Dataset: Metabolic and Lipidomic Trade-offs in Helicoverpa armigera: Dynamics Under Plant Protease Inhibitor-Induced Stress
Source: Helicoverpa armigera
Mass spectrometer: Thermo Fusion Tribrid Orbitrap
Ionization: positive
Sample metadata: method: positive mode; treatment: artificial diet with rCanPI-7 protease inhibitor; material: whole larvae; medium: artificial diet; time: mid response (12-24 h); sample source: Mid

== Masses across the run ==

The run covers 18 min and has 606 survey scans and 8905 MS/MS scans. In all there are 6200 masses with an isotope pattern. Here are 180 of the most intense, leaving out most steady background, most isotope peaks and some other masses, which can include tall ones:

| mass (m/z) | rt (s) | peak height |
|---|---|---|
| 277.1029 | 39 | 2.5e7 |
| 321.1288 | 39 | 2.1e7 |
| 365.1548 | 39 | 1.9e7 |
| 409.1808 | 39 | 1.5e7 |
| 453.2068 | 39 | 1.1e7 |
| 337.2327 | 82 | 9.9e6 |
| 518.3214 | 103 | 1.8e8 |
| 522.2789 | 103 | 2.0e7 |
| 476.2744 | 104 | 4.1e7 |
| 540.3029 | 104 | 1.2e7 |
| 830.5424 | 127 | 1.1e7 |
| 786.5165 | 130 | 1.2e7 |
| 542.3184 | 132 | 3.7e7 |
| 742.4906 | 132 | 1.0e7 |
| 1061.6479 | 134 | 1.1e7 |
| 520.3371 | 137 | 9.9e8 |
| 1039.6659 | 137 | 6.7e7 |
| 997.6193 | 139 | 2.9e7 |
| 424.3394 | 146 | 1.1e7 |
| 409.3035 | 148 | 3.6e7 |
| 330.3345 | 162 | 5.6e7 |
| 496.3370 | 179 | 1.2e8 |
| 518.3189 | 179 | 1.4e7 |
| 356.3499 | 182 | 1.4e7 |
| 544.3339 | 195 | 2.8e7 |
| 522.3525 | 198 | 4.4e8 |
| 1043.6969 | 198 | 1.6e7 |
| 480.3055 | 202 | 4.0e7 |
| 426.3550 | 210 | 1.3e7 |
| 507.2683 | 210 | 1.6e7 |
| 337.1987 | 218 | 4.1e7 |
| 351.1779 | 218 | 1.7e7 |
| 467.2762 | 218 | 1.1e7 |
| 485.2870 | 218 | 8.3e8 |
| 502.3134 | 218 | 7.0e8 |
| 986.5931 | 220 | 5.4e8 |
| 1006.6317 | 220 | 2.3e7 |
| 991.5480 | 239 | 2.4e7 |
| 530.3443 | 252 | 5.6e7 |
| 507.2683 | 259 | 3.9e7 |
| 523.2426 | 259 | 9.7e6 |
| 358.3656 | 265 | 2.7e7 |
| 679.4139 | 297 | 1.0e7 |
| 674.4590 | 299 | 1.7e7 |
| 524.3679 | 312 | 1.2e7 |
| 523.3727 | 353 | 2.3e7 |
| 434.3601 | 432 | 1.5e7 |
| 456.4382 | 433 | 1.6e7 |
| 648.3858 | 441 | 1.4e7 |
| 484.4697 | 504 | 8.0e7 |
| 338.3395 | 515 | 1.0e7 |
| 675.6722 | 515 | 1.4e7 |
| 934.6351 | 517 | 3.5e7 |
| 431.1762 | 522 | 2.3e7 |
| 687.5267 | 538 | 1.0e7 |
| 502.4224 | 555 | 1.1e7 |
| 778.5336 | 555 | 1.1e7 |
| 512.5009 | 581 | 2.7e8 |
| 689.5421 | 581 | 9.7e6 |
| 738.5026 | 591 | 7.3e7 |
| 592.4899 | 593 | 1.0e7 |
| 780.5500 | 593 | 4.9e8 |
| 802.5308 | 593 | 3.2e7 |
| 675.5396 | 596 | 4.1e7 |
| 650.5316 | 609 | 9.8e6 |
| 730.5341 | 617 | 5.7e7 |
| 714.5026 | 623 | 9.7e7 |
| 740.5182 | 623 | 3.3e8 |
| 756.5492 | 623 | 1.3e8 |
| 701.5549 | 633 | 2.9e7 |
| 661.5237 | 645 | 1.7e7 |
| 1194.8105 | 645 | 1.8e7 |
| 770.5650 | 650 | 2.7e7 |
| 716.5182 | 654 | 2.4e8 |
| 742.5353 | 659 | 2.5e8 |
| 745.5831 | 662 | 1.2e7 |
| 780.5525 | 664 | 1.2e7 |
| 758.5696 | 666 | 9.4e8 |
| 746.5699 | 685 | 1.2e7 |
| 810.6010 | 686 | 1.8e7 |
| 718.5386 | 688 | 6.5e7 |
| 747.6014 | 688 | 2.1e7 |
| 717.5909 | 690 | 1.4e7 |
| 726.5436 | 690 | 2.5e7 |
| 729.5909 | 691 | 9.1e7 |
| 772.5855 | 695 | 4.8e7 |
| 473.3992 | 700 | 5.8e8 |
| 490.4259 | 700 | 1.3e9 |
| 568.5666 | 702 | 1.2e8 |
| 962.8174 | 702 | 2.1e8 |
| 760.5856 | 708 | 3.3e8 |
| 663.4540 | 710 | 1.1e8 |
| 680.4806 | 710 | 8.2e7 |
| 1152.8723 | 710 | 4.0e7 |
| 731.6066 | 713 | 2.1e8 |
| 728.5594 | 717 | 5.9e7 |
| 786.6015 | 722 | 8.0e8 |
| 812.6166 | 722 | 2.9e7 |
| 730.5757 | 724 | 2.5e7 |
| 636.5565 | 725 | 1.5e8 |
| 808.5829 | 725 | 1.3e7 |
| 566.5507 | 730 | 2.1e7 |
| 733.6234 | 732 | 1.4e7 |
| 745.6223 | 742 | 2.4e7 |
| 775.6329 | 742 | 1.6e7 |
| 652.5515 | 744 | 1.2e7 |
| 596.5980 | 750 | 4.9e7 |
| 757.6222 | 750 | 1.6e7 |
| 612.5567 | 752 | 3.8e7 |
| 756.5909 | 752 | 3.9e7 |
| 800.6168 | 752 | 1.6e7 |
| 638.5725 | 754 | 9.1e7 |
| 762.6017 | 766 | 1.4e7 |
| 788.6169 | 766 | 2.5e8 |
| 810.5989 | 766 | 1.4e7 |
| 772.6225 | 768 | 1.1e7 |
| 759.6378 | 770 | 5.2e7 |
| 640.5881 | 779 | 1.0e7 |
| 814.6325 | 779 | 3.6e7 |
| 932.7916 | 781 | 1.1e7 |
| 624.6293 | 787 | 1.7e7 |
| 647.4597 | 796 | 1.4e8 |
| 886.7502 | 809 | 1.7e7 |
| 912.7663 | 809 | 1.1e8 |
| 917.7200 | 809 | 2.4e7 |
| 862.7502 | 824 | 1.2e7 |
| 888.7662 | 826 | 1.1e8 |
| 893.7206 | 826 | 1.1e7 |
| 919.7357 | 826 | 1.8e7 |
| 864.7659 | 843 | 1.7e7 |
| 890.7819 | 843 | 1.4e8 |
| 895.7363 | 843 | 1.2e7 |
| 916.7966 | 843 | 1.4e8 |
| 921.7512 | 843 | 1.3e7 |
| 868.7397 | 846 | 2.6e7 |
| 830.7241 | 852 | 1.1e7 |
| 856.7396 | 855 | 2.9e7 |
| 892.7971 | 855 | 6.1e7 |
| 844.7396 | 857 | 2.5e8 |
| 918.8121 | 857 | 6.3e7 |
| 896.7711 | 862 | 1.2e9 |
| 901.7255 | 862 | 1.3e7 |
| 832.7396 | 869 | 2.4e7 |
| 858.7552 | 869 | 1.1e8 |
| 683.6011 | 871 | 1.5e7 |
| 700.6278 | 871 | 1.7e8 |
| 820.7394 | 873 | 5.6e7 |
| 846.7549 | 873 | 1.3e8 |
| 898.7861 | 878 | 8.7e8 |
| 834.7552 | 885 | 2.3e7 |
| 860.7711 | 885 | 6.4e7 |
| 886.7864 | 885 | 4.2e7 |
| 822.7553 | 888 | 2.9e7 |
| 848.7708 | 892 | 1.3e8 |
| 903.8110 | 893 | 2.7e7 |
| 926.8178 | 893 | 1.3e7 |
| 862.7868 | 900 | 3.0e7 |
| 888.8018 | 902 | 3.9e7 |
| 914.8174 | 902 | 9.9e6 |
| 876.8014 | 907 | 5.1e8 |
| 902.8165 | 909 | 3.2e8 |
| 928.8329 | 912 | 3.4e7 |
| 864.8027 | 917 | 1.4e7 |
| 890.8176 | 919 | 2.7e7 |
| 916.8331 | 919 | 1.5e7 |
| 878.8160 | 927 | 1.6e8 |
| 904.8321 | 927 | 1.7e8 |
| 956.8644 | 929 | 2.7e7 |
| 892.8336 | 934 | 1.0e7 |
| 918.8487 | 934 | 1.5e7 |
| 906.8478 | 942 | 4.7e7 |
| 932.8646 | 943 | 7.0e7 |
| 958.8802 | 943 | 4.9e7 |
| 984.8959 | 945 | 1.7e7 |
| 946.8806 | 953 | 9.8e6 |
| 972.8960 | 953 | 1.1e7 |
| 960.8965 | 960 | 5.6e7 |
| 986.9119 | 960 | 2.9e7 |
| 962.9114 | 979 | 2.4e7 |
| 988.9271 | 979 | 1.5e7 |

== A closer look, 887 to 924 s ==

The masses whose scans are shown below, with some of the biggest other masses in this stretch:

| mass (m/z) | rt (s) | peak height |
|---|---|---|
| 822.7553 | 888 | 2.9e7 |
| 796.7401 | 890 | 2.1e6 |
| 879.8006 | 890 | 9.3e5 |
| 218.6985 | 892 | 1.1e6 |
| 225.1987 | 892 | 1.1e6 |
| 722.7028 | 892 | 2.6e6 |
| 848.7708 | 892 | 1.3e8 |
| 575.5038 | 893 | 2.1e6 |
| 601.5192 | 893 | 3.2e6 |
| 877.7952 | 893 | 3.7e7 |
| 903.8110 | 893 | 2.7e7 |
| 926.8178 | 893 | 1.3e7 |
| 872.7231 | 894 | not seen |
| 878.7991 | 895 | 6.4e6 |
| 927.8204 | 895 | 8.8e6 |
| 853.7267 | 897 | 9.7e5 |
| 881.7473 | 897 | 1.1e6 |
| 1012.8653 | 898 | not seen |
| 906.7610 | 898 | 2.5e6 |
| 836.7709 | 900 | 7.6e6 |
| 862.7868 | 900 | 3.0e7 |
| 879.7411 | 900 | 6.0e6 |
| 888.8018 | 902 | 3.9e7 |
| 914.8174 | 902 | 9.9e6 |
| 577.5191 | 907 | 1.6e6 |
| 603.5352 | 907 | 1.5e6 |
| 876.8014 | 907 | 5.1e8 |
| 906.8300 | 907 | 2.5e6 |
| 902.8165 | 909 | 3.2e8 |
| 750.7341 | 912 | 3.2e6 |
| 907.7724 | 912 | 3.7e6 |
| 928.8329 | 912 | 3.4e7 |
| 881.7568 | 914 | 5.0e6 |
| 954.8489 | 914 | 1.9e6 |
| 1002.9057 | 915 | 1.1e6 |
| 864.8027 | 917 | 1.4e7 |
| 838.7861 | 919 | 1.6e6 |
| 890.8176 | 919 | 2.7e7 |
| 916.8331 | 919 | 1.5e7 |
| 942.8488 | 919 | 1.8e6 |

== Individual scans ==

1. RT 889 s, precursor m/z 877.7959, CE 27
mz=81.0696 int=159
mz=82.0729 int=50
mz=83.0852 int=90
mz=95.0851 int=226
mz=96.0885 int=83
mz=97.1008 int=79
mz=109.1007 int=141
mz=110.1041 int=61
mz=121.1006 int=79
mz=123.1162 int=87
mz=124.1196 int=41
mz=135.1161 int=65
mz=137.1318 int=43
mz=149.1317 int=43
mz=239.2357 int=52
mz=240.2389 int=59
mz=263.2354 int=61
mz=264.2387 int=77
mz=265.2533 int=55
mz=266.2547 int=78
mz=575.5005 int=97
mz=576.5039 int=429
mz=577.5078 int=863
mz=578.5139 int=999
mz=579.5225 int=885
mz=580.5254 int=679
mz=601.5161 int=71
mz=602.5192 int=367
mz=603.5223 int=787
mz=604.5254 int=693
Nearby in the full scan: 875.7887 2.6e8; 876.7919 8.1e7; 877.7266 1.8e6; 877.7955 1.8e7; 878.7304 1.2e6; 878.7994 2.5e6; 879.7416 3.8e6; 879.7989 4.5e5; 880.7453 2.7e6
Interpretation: Composition C54H105N2O6+; not identified further. Another ion of the same compound would help confirm this. Estimated probability 0.94.
Fragment ions:
  81.0696 = C6H9+
  83.0852 = C6H11+
  95.0851 = C7H11+
  97.1008 = C7H13+
  109.1007 = C8H13+
  121.1006 = C9H13+
  123.1162 = C9H15+
  135.1161 = C10H15+
  137.1318 = C10H17+
  149.1317 = C11H17+
  239.2357 = C16H31O+
  263.2354 = C18H31O+
  265.2533 = C18H33O+
  577.5078 = C32H69N2O6+
  578.5139 = C36H68NO4+
  580.5254 = C36H70NO4+
  601.5161 = C34H69N2O6+
  603.5223 = C34H71N2O6+
  604.5254 = C38H70NO4+

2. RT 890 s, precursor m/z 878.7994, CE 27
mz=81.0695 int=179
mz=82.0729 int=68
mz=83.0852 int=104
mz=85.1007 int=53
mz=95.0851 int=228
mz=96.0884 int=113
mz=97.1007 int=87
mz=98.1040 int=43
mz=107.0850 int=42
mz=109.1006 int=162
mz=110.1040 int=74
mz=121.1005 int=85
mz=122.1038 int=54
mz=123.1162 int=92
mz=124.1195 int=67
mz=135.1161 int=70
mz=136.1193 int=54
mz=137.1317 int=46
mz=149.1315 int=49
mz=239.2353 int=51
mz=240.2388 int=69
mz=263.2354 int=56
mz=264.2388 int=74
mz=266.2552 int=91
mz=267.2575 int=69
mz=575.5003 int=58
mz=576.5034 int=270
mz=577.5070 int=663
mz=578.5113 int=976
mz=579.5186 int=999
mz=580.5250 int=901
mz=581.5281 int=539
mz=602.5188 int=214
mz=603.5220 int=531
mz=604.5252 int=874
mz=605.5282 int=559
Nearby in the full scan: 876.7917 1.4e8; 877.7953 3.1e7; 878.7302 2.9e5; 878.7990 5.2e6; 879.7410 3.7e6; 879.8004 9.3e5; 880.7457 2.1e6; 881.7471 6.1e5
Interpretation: By mass alone: 135.1161 C10H15+, 123.1162 C9H15+, 121.1005 C9H13+, 109.1006 C8H13+, 97.1007 C7H13+, 95.0851 C7H11+, 85.1007 C6H13+, 83.0852 C6H11+, 81.0695 C6H9+. No formula scored well. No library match.

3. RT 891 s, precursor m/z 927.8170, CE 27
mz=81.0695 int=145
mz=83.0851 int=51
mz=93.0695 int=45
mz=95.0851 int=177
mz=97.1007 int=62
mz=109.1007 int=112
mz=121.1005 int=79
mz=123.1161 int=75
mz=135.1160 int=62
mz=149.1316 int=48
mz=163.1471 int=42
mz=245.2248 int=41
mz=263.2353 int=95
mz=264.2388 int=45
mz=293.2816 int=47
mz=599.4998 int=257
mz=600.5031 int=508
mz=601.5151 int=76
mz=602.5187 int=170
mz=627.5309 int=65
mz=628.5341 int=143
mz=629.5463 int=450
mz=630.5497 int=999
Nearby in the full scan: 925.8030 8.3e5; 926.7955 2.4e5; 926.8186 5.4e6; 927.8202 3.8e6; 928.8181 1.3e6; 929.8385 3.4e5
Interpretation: Best ion formula, uncertain: C59H108NO6+.

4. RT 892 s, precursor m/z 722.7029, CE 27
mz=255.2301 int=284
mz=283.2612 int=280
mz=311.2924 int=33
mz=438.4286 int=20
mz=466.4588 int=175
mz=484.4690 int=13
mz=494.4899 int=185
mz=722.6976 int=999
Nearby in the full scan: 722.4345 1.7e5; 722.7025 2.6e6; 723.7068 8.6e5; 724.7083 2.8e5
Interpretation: Best ion formula, uncertain: C46H92NO4+. Estimated probability 0.53.
Fragment ions:
  255.2301 = C16H31O2+
  283.2612 = C18H35O2+
  311.2924 = C20H39O2+
  438.4286 = C28H56NO2+
  466.4588 = C30H60NO2+
  484.4690 = C30H62NO3+
  494.4899 = C32H64NO2+
  722.6976 = C46H92NO4+ (precursor)

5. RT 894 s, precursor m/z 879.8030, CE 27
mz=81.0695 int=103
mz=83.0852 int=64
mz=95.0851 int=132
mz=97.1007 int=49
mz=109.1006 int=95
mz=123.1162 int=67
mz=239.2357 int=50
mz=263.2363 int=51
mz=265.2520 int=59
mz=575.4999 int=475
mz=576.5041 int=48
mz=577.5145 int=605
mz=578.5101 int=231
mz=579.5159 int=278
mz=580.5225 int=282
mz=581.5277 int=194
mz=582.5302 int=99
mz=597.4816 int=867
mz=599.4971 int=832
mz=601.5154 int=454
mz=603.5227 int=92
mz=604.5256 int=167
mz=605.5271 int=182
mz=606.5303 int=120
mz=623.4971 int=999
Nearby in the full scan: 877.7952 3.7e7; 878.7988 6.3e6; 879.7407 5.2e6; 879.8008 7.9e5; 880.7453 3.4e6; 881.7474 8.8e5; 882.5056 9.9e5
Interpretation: By mass alone: 123.1162 C9H15+, 109.1006 C8H13+, 95.0851 C7H11+, 83.0852 C6H11+, 81.0695 C6H9+. No formula scored well. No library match. The spectrum may be mixed.

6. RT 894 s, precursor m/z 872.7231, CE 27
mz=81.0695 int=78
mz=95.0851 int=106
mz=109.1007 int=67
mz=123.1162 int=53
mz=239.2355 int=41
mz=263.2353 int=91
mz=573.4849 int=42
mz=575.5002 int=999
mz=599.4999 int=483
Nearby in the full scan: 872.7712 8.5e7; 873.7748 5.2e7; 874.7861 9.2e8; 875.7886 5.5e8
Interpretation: By mass alone: 123.1162 C9H15+, 109.1007 C8H13+, 95.0851 C7H11+, 81.0695 C6H9+. No formula scored well. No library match.

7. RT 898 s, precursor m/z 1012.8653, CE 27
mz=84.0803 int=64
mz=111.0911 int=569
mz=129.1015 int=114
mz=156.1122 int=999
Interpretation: By mass alone: 111.0911 C6H11N2+, 84.0803 C5H10N+. No formula scored well. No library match.

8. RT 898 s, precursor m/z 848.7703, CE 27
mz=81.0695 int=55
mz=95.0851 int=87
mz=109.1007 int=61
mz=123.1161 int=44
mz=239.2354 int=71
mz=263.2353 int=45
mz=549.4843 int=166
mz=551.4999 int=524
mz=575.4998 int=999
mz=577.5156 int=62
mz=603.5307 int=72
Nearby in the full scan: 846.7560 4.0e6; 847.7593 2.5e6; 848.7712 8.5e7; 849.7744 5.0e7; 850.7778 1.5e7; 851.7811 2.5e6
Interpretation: Level 3: TG 50:2 | C53H98O6 | [M+NH4]+.
Fragment ions:
  81.0695 = C6H9+
  95.0851 = C7H11+
  109.1007 = C8H13+
  123.1161 = C9H15+
  239.2354 = C16H31O+
  263.2353 = C18H31O+
  549.4843 = C35H65O4+
  551.4999 = C35H67O4+
  575.4998 = C37H67O4+
  577.5156 = C37H69O4+
  603.5307 = C39H71O4+

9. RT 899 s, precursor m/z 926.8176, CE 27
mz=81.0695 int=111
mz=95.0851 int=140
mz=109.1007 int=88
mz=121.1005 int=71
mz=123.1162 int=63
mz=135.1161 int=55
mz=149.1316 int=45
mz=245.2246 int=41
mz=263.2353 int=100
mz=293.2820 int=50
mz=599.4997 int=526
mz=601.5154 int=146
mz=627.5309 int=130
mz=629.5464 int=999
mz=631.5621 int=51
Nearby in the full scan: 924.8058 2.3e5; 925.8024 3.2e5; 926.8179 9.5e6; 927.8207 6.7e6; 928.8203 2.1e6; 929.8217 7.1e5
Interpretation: Best ion formula, uncertain: C59H106NO6+.

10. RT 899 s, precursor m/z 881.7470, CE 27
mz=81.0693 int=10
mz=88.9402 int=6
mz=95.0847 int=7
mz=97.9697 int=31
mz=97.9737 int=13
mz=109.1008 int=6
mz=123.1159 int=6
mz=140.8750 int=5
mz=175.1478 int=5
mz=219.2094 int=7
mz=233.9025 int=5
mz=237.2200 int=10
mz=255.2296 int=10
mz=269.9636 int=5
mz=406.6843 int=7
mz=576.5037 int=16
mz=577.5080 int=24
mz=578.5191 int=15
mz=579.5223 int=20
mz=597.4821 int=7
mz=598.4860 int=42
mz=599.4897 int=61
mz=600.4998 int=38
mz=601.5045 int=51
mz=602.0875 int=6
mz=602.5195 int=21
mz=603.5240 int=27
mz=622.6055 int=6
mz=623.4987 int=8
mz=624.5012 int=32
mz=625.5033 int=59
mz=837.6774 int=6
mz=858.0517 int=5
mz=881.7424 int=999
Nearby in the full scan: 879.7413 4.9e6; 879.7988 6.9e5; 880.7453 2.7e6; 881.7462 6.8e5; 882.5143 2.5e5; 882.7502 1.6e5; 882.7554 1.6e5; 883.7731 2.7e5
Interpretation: Best ion formula, uncertain: C55H100NaO6+. What was isolated is the M+2 isotope of that ion.

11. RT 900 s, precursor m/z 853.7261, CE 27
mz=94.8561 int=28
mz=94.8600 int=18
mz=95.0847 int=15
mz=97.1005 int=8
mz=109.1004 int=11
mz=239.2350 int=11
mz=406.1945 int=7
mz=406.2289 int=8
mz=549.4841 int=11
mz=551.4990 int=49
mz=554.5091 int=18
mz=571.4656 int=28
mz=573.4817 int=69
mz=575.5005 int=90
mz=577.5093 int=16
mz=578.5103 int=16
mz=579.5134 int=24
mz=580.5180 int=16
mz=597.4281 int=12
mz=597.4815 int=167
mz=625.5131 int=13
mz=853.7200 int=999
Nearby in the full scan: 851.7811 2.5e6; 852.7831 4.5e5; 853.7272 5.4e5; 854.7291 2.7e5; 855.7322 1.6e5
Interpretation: C53H98NaO6+; most likely C53H98O6 as [M+Na]+. No structure assigned. Estimated probability 0.88. Class: Glycerolipids.
Fragment ions:
  95.0847 = C7H11+
  97.1005 = C7H13+
  109.1004 = C8H13+
  239.2350 = C16H31O+
  577.5093 = C35H70NaO4+
  579.5134 = C38H68NaO2+
  597.4815 = C37H66NaO4+
  625.5131 = C39H70NaO4+
  853.7200 = C53H98NaO6+ (precursor)

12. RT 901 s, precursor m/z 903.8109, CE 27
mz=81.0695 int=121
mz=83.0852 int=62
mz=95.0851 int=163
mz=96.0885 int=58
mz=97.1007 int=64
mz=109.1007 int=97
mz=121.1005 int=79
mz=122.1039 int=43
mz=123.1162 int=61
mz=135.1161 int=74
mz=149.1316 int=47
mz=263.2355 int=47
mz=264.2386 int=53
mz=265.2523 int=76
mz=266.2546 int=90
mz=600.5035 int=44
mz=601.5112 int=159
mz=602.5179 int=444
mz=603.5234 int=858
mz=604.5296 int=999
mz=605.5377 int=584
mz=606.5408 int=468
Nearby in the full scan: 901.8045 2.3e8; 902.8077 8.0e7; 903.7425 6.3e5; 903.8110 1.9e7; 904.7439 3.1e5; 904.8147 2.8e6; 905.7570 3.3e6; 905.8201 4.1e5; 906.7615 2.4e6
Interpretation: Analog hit: TG 52:3 | [M+NH4]+ | delta +29.0265 | +CH3N. Formula C56H103NO6, [M+NH4]+. The formula is firmer than the structure.
Fragment ions:
  81.0695 = C6H9+
  83.0852 = C6H11+
  95.0851 = C7H11+
  97.1007 = C7H13+
  109.1007 = C8H13+
  121.1005 = C9H13+
  123.1162 = C9H15+
  135.1161 = C10H15+
  149.1316 = C11H17+
  263.2355 = C18H31O+
  604.5296 = C38H70NO4+

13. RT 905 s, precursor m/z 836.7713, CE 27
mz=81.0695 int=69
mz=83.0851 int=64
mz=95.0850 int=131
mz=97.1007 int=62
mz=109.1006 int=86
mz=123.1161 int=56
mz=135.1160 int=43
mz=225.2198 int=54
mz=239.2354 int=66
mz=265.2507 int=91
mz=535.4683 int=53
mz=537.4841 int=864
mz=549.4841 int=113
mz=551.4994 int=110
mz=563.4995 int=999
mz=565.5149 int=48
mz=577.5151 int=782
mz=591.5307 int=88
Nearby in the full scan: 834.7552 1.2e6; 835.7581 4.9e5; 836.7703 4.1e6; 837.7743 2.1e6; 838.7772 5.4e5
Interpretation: Level 3: TG 49:1 | C52H98O6 | [M+NH4]+. Only the total of carbons and double bonds is known.
Fragment ions:
  81.0695 = C6H9+
  83.0851 = C6H11+
  95.0850 = C7H11+
  97.1007 = C7H13+
  109.1006 = C8H13+
  123.1161 = C9H15+
  135.1160 = C10H15+
  225.2198 = C15H29O+
  239.2354 = C16H31O+
  265.2507 = C18H33O+
  535.4683 = C34H63O4+
  537.4841 = C34H65O4+
  549.4841 = C35H65O4+
  551.4994 = C35H67O4+
  563.4995 = C36H67O4+
  565.5149 = C36H69O4+
  577.5151 = C37H69O4+
  591.5307 = C38H71O4+

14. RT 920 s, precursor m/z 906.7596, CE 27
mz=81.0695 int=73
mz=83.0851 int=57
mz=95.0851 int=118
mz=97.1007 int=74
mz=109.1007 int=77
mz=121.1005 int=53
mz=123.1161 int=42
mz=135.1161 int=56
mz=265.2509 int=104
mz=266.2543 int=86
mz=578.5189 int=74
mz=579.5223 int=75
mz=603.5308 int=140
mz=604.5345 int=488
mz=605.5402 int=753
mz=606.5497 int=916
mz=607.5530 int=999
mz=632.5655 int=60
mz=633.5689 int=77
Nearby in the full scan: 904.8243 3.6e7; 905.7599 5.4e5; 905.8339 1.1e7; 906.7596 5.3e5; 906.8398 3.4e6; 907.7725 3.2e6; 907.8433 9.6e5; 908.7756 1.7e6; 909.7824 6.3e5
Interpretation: By mass alone: 135.1161 C10H15+, 121.1005 C9H13+, 109.1007 C8H13+, 97.1007 C7H13+, 95.0851 C7H11+, 83.0851 C6H11+, 81.0695 C6H9+. No formula scored well. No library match. The spectrum may be mixed.

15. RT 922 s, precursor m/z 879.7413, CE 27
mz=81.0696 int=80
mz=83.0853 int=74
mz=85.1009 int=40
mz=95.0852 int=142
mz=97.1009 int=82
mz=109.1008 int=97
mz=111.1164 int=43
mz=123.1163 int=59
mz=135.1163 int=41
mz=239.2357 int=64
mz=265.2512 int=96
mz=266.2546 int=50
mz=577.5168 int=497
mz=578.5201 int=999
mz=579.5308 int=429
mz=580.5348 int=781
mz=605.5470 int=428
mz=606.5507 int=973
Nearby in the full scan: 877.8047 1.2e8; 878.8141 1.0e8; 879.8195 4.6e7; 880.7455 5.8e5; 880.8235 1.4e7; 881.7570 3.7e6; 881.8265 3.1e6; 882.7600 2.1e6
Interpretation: Best ion formula, uncertain: C57H99O6+. Another ion of the same compound would help confirm this. Estimated probability 0.80. The spectrum may be mixed.
Fragment ions:
  81.0696 = C6H9+
  83.0853 = C6H11+
  85.1009 = C6H13+
  95.0852 = C7H11+
  97.1009 = C7H13+
  109.1008 = C8H13+
  111.1164 = C8H15+
  123.1163 = C9H15+
  135.1163 = C10H15+
  239.2357 = C16H31O+
  265.2512 = C18H33O+
  577.5168 = C37H69O4+
  579.5308 = C37H71O4+
  605.5470 = C39H73O4+

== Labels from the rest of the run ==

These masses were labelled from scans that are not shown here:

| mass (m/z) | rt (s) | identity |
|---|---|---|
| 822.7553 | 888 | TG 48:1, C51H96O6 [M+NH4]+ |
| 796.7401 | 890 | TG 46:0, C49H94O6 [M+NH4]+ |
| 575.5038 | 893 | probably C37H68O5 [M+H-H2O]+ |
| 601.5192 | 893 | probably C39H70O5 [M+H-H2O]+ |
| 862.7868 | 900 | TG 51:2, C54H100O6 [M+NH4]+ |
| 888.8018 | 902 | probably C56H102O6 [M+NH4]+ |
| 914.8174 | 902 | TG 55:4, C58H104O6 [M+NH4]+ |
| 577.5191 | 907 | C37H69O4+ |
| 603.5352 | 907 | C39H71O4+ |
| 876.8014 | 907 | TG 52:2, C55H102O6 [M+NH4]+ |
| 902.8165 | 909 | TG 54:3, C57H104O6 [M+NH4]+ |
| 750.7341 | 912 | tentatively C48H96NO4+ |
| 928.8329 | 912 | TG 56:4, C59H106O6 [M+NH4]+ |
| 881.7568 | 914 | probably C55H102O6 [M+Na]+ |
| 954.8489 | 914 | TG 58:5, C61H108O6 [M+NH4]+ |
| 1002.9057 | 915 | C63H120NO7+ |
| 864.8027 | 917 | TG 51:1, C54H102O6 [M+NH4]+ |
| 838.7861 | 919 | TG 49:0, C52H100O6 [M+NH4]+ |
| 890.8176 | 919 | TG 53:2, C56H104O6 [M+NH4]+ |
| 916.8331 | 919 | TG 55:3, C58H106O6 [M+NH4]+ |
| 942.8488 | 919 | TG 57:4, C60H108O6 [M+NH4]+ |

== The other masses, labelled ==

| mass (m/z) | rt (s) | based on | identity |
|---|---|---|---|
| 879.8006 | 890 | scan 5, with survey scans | probably an isotope peak of 874.7864 |
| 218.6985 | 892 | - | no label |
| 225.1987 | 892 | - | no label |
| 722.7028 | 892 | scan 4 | tentatively C46H92NO4+ |
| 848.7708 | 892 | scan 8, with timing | probably [M+NH4]+ of the molecule that gives 853.7267 (C53H98O6) |
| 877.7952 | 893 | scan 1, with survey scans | probably an isotope peak of 874.7864, and not the ion that its scan alone suggests |
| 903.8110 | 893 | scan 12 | probably C56H103NO6 [M+NH4]+ |
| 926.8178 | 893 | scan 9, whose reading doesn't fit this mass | no label |
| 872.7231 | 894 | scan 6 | no label |
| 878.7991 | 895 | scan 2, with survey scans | probably an isotope peak of 874.7864 |
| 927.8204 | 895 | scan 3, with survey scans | probably an isotope peak of 926.8178 |
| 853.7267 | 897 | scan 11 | probably C53H98O6 [M+Na]+ |
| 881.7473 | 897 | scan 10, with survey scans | probably an isotope peak of 879.7411 |
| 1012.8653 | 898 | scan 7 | no label |
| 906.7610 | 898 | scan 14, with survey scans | probably an isotope peak of 905.7564 |
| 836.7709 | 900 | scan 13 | TG 49:1, C52H98O6 [M+NH4]+ |
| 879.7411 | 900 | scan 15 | tentatively C57H99O6+ (the spectrum may be mixed) |
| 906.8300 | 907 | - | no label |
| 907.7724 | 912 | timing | probably [M+Na]+ of the molecule that gives 902.8165 (TG 54:3) |

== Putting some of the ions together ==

- At 897 s, 2 masses probably come from one molecule, C53H98O6: 853.7267 [M+Na]+ and 848.7708 [M+NH4]+.
- At 909 s, 2 masses probably come from one molecule, TG 54:3 (C57H104O6): 902.8165 [M+NH4]+ and 907.7724 [M+Na]+.